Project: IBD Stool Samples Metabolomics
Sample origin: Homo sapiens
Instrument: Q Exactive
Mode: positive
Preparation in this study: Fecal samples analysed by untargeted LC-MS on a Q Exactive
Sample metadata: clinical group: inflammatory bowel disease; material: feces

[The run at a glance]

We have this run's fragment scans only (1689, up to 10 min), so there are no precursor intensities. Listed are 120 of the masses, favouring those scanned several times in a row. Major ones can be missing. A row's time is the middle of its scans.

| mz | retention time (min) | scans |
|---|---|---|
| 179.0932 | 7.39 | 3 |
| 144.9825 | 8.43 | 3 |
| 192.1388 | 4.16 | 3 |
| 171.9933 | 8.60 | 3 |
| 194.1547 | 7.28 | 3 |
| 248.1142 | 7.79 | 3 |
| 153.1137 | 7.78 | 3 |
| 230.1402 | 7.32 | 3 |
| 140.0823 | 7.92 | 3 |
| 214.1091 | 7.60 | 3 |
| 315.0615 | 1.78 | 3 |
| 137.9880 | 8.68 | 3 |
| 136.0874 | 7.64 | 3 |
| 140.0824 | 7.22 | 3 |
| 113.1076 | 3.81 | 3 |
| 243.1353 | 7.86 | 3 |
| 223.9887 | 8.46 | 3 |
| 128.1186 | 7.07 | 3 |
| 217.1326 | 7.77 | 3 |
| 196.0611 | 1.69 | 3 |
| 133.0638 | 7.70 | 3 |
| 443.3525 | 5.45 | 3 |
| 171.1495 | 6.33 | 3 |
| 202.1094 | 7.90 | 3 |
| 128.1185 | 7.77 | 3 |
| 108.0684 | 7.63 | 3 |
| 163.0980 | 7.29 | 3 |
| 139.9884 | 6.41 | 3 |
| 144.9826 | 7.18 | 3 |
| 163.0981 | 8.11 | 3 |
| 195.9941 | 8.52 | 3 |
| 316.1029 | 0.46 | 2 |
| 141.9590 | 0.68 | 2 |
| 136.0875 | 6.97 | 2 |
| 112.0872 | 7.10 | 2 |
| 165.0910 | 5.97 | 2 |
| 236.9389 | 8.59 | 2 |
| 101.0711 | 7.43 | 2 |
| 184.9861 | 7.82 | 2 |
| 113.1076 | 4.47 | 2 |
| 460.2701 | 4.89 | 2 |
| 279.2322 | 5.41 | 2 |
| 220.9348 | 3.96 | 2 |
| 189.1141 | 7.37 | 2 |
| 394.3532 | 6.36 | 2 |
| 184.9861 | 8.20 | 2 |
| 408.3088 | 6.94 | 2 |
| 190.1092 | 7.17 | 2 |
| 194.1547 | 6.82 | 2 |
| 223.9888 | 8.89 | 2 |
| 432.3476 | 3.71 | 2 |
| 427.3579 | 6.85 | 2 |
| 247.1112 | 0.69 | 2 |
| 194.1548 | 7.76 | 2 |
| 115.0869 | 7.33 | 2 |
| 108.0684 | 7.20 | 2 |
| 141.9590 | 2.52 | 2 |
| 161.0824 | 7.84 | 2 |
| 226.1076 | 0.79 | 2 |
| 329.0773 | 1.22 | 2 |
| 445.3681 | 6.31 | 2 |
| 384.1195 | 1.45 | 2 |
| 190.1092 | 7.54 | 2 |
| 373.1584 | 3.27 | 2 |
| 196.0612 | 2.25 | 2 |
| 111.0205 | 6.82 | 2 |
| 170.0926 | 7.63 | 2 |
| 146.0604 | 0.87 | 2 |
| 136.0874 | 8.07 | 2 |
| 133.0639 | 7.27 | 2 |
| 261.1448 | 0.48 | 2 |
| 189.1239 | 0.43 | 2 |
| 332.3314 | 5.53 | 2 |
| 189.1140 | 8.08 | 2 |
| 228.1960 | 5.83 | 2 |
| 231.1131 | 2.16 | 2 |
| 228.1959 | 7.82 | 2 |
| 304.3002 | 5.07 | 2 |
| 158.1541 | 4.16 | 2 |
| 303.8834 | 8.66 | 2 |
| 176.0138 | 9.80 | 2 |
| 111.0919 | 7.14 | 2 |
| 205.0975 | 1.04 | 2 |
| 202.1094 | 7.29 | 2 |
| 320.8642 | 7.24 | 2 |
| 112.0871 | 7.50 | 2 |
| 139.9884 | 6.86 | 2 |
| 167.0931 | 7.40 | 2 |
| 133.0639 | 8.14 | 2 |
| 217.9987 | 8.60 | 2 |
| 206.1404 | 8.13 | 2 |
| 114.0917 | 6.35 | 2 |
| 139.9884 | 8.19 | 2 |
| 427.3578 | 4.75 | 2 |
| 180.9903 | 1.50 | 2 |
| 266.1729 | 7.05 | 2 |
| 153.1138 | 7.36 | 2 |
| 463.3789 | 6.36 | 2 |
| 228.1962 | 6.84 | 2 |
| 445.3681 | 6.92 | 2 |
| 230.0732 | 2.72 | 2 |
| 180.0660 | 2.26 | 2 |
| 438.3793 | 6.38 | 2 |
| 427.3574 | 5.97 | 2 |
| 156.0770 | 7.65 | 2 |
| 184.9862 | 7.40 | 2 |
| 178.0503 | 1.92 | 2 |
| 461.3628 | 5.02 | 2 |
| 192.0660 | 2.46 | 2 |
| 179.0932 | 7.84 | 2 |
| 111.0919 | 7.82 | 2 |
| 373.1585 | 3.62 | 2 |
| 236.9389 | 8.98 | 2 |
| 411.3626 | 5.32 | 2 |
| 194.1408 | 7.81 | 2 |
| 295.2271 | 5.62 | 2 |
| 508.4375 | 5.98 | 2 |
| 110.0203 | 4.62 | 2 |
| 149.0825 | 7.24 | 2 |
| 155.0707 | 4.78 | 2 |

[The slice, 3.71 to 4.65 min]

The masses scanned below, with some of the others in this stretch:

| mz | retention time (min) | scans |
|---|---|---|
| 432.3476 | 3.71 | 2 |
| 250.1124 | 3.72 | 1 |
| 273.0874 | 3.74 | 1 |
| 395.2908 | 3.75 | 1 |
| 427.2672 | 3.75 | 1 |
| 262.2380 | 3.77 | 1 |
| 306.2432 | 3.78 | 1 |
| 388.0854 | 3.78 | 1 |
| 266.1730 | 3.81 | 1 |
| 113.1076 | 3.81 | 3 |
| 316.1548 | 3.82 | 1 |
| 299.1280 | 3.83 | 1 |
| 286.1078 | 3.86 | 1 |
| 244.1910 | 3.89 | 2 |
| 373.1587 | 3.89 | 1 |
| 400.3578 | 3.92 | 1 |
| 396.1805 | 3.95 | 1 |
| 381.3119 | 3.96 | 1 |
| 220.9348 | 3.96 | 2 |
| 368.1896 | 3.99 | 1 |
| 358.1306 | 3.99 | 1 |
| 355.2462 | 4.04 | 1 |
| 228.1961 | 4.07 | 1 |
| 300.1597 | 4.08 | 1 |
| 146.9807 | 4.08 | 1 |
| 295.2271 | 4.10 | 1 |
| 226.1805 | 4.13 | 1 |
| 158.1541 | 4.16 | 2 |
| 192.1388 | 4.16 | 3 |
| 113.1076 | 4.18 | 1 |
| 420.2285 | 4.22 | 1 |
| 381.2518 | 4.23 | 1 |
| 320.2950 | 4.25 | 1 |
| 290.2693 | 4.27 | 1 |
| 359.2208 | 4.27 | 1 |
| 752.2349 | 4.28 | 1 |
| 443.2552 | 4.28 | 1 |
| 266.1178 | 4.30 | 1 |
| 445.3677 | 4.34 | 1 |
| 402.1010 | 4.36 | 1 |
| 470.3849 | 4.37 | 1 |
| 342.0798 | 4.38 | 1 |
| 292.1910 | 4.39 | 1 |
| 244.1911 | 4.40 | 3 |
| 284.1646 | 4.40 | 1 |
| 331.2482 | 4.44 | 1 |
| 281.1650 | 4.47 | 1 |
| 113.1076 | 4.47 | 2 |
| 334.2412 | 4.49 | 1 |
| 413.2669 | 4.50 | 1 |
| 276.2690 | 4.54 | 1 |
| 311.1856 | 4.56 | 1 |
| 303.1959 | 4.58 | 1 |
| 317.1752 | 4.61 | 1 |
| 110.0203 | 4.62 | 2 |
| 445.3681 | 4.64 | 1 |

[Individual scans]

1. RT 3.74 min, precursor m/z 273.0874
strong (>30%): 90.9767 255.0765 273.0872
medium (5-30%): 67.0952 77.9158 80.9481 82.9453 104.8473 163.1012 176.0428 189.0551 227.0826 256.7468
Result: The ion is C14H13N2O4+. This scan alone may not settle the call.

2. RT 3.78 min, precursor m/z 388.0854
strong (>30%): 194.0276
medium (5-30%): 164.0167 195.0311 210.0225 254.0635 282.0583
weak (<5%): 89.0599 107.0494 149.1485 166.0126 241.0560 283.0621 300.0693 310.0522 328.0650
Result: Ion C19H18NO6S+, likely [M+H]+ of C19H17NO6S; structure open.

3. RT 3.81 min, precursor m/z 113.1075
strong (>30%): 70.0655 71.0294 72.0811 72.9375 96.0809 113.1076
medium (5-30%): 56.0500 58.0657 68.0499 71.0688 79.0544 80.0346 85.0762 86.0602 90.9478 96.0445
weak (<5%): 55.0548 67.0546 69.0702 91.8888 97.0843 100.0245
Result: The ion is C6H13N2+.

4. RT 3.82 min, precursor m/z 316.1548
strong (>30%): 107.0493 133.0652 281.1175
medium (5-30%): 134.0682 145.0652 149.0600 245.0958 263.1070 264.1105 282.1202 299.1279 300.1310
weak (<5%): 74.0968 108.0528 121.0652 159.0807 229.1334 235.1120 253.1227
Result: C18H18O4, seen as [M+NH4]+. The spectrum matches Enterolactone, O=C1OCC(Cc2cccc(O)c2)C1Cc1cccc(O)c1 (MSI level 2). Class: Furanoid lignans.

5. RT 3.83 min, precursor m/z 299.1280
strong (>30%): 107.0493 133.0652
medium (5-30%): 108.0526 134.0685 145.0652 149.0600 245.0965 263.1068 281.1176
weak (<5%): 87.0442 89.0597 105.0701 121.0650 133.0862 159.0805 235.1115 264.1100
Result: Elutes with scan 4, and the two masses fit one molecule, C18H18O4, as [M+NH4]+ there and [M+H]+ here. [M+H]+, C18H18O4, O=C1OCC(Cc2cccc(O)c2)C1Cc1cccc(O)c1, Enterolactone [level 2] Regioisomers cannot be ruled out by MS2. Compound class: Furanoid lignans.

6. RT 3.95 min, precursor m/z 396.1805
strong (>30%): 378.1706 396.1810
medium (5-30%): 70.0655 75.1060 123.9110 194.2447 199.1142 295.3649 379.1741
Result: Formula candidates: C23H26NO5+ 0.82. The first would be C23H25NO5 as [M+H]+. Mass differences fit H2O to 378.1706. By mass alone: 70.0655 C4H8N+.

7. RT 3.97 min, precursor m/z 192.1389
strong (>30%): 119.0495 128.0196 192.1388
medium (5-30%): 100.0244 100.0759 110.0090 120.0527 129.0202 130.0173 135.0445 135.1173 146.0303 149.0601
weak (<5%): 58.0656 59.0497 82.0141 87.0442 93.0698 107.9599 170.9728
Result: Fragments: 135.1173 C10H15+, 119.0495 C8H7O+. The ion is C12H18NO+.

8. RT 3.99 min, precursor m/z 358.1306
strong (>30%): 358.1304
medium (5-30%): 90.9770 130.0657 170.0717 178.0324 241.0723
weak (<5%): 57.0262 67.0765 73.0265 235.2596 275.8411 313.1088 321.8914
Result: Formula candidates: C20H16N5O2+ 0.09. Mass differences fit CH3NO to 313.1088. By mass alone: 170.0717 C10H8N3+, 130.0657 C9H8N+.

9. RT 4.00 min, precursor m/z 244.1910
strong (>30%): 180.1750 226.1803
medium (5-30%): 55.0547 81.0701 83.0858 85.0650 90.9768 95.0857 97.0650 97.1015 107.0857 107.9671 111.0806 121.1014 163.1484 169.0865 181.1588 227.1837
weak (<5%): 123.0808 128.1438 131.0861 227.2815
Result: Ion C13H26NO3+, likely [M+H]+ of C13H25NO3; structure open. Class: Fatty Acyls.
Ranked candidates for C13H25NO3 [M+H]+: 13-amino-13-oxotridecanoic acid, NC(=O)CCCCCCCCCCCC(=O)O (in silico), p=0.21; other, p=0.79

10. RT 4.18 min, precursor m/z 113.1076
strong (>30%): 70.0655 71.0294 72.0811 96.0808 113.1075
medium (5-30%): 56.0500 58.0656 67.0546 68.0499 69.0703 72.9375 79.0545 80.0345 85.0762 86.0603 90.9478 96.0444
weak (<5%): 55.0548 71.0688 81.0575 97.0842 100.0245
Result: The ion is C6H13N2+.

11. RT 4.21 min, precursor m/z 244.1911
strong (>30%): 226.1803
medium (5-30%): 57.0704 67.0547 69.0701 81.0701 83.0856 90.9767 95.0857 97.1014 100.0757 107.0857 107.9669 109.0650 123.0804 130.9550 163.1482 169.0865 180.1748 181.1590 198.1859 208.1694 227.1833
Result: Ion C13H26NO3+, likely [M+H]+ of C13H25NO3; structure open. Class: Fatty Acyls.
Ranked candidates for C13H25NO3 [M+H]+: 13-amino-13-oxotridecanoic acid, NC(=O)CCCCCCCCCCCC(=O)O (in silico), p=0.21; other, p=0.79

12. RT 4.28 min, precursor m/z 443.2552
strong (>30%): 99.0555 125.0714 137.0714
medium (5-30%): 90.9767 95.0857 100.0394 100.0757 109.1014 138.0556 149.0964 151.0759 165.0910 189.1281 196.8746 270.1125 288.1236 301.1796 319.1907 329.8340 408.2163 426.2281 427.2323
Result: Assigned product ions: 426.2281 C25H32NO5+, 137.0714 C7H9N2O+, 125.0714 C6H9N2O+, 99.0555 C4H7N2O+. Ion formula probably C25H35N2O5+.

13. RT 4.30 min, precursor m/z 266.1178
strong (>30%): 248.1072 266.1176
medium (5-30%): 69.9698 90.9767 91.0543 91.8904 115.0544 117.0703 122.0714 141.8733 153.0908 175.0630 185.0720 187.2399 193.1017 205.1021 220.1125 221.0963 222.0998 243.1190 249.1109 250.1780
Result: Ion C17H16NO2+, likely [M+H]+ of C17H15NO2; structure open.

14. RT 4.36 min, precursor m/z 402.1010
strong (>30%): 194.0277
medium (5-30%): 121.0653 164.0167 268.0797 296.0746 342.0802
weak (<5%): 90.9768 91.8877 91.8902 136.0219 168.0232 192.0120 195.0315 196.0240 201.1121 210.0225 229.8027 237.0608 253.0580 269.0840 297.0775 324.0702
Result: Ion C20H20NO6S+, likely [M+H]+ of C20H19NO6S; structure open.
Ranked candidates for C20H19NO6S [M+H]+: COc1ccc(C2Sc3ccccc3N(CC(=O)O)C(=O)C2OC(C)=O)cc1, p=0.39; other, p=0.61

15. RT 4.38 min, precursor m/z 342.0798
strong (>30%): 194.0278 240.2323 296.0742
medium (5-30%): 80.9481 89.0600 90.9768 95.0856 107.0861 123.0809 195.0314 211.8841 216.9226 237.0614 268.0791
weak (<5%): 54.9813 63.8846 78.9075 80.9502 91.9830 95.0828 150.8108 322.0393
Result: Assigned product ions: 296.0742 C17H14NO2S+, 268.0791 C16H14NOS+, 194.0278 C9H8NO2S+, 123.0809 C8H11O+, 107.0861 C8H11+. Ion C18H16NO4S+, likely [M+H]+ of C18H15NO4S; structure open.
Ranked candidates for C18H15NO4S [M+H]+: COc1ccc(C=C2Sc3ccccc3N(CC(=O)O)C2=O)cc1, p=0.10; other, p=0.90

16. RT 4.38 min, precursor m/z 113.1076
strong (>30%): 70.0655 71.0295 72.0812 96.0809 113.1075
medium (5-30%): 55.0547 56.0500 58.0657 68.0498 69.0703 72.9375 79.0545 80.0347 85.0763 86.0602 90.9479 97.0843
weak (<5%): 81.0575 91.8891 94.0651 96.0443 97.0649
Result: The ion is C6H13N2+.

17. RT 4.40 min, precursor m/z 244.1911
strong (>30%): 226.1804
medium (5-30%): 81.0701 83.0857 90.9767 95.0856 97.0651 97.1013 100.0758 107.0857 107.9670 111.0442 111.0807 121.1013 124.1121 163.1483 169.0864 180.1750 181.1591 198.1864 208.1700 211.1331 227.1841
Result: Assigned product ions: 226.1804 C13H24NO2+, 180.1750 C12H22N+, 163.1483 C12H19+. Ion C13H26NO3+, likely [M+H]+ of C13H25NO3; structure open. Class: Fatty Acyls.
Ranked candidates for C13H25NO3 [M+H]+: 13-amino-13-oxotridecanoic acid, NC(=O)CCCCCCCCCCCC(=O)O (in silico), p=0.21; other, p=0.79

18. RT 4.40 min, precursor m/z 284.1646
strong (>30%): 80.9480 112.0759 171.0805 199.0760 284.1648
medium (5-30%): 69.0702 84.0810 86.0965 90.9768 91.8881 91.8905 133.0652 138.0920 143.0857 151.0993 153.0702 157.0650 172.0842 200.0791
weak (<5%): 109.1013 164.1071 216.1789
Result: Fragment formulas: 199.0760 C13H11O2+, 171.0805 C12H11O+, 157.0650 C11H9O+, 112.0759 C6H10NO+, 86.0965 C5H12N+, 69.0702 C5H9+. Ion C18H22NO2+, likely [M+H]+ of C18H21NO2; structure open.
Ranked candidates for C18H21NO2 [M+H]+: O=C(C=CC=CC=Cc1ccc(O)cc1)N1CCCCC1 (in silico), p=0.14; other, p=0.86

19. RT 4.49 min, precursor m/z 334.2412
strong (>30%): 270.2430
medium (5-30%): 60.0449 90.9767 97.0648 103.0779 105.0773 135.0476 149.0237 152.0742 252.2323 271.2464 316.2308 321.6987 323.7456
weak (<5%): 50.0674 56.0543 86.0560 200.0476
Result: Ion C17H36NO3S+, likely [M+H]+ of C17H35NO3S; structure open.
Ranked candidates for C17H35NO3S [M+H]+: CCCCCCCCCCCC(=O)NC(CO)CCS(C)=O (in silico), p=0.19; other, p=0.81

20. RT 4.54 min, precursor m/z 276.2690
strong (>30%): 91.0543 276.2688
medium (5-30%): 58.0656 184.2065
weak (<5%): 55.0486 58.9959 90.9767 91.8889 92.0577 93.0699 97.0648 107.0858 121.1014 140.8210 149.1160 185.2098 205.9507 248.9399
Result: Assigned product ions: 184.2065 C12H26N+, 91.0543 C7H7+. Tentatively Benzyl-dimethyl-decylammonium, CCCCCCCCCC[N+](C)(C)Cc1ccccc1 or a related isomer (C19H34N, [M]+). Class: Benzene and substituted derivatives.

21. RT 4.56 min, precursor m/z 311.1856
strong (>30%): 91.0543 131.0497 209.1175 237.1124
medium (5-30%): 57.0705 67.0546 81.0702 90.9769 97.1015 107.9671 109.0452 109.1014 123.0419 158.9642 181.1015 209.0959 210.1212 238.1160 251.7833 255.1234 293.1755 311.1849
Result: Ion formula probably C17H27O5+.

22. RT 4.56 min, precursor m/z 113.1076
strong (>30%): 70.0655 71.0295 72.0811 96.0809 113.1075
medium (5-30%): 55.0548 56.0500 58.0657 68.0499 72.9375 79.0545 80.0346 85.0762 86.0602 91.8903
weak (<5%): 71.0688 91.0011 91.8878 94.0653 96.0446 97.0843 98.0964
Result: The ion is C6H13N2+.

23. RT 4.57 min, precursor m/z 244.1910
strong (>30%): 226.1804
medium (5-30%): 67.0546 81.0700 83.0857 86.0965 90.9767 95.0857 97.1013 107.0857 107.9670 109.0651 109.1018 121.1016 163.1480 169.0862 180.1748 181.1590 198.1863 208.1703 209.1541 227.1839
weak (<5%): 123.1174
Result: Ion C13H26NO3+, likely [M+H]+ of C13H25NO3; structure open. Class: Fatty Acyls.
Ranked candidates for C13H25NO3 [M+H]+: 13-amino-13-oxotridecanoic acid, NC(=O)CCCCCCCCCCCC(=O)O (in silico), p=0.13; N-Undecanoylglycine, CCCCCCCCCCC(=O)NCC(=O)O, p=0.05; other, p=0.82

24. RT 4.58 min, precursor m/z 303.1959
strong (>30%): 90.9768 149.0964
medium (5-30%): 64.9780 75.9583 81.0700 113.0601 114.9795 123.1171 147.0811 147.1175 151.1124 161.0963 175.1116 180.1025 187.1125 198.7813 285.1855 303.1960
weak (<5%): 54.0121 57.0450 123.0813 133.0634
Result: Fragments: 187.1125 C13H15O+, 161.0963 C11H13O+, 149.0964 C10H13O+, 147.0811 C10H11O+. The ion is C19H27O3+.
Ranked candidates for C19H26O3 [M+H]+: C=C(C)C(=O)OC1CCC2=CC(=O)C(=C(C)C)CC2(C)C1C, p=0.04; CC(C)c1ccc2c(c1O)CCC1C(=O)C(CO)CCC21C, p=0.04; COc1cc2c(cc1C)CCC1C(C)(C(=O)O)CCCC21C, p=0.03; other, p=0.89

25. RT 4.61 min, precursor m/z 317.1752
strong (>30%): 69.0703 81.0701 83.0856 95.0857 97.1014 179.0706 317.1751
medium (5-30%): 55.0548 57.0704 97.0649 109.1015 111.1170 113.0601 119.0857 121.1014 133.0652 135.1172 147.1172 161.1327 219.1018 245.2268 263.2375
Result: The ion is C19H25O4+.

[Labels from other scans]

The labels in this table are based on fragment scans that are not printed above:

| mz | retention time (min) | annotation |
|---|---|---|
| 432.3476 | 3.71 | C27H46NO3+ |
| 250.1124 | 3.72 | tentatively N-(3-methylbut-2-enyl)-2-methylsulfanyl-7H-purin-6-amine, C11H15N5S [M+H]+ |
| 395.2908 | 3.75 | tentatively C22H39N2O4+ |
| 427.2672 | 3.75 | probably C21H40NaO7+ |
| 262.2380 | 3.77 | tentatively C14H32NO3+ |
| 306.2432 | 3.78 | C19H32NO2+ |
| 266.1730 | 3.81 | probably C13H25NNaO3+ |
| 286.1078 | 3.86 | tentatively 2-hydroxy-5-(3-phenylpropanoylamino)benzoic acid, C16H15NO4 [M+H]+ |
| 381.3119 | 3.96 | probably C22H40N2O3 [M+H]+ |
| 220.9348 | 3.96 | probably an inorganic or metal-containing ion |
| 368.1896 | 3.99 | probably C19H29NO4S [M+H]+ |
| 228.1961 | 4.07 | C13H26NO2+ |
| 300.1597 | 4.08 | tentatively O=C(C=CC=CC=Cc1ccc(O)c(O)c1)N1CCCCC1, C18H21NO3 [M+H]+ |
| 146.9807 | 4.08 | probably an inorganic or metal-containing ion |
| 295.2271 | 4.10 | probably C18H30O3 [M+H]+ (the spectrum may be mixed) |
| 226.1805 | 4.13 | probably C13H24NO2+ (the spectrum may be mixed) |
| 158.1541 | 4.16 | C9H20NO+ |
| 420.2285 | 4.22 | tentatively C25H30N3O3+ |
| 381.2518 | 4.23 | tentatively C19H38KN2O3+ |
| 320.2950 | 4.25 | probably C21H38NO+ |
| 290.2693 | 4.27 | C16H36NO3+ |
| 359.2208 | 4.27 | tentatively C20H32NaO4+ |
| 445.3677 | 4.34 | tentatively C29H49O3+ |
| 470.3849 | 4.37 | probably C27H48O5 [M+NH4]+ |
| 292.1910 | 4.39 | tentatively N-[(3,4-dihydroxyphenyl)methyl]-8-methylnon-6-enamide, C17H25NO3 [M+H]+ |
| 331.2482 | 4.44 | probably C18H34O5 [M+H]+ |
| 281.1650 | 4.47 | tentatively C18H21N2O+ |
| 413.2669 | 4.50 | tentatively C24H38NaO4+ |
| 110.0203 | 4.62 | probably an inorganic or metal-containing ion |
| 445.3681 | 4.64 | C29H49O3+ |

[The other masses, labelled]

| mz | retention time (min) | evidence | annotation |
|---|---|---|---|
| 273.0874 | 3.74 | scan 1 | probably C14H13N2O4+ |
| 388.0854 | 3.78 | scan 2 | probably C19H17NO6S [M+H]+ |
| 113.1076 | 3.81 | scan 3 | C6H13N2+ |
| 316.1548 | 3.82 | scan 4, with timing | probably [M+NH4]+ of the molecule that gives 299.1280 (putatively Enterolactone) |
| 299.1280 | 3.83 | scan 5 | putatively Enterolactone, C18H18O4 [M+H]+ |
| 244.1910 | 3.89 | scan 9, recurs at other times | probably C13H25NO3 [M+H]+ (perhaps background, or a peak's tail) |
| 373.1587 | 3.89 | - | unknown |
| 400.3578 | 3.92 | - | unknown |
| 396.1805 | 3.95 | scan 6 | unknown |
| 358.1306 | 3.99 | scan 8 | unknown |
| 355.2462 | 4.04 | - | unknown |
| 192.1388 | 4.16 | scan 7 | C12H18NO+ |
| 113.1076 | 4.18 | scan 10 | C6H13N2+ |
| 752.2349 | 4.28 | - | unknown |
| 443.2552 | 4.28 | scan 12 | tentatively C25H35N2O5+ |
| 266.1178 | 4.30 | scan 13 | probably C17H15NO2 [M+H]+ |
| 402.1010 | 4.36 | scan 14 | probably C20H19NO6S [M+H]+ |
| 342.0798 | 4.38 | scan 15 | probably C18H15NO4S [M+H]+ |
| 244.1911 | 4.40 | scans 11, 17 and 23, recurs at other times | probably C13H25NO3 [M+H]+ (perhaps background, or a peak's tail) |
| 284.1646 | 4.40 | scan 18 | probably C18H21NO2 [M+H]+ |
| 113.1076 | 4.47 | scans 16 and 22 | C6H13N2+ |
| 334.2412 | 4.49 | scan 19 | probably C17H35NO3S [M+H]+ |
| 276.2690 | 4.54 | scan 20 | tentatively Benzyl-dimethyl-decylammonium or an isomer, C19H34N [M]+, usually a lab contaminant |
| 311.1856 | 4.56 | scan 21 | tentatively C17H27O5+ |
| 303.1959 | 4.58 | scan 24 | C19H27O3+ |
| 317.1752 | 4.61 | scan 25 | C19H25O4+ |

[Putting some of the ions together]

- At 3.83 min, 2 masses probably come from one molecule, putatively Enterolactone (C18H18O4): 299.1280 [M+H]+ and 316.1548 [M+NH4]+.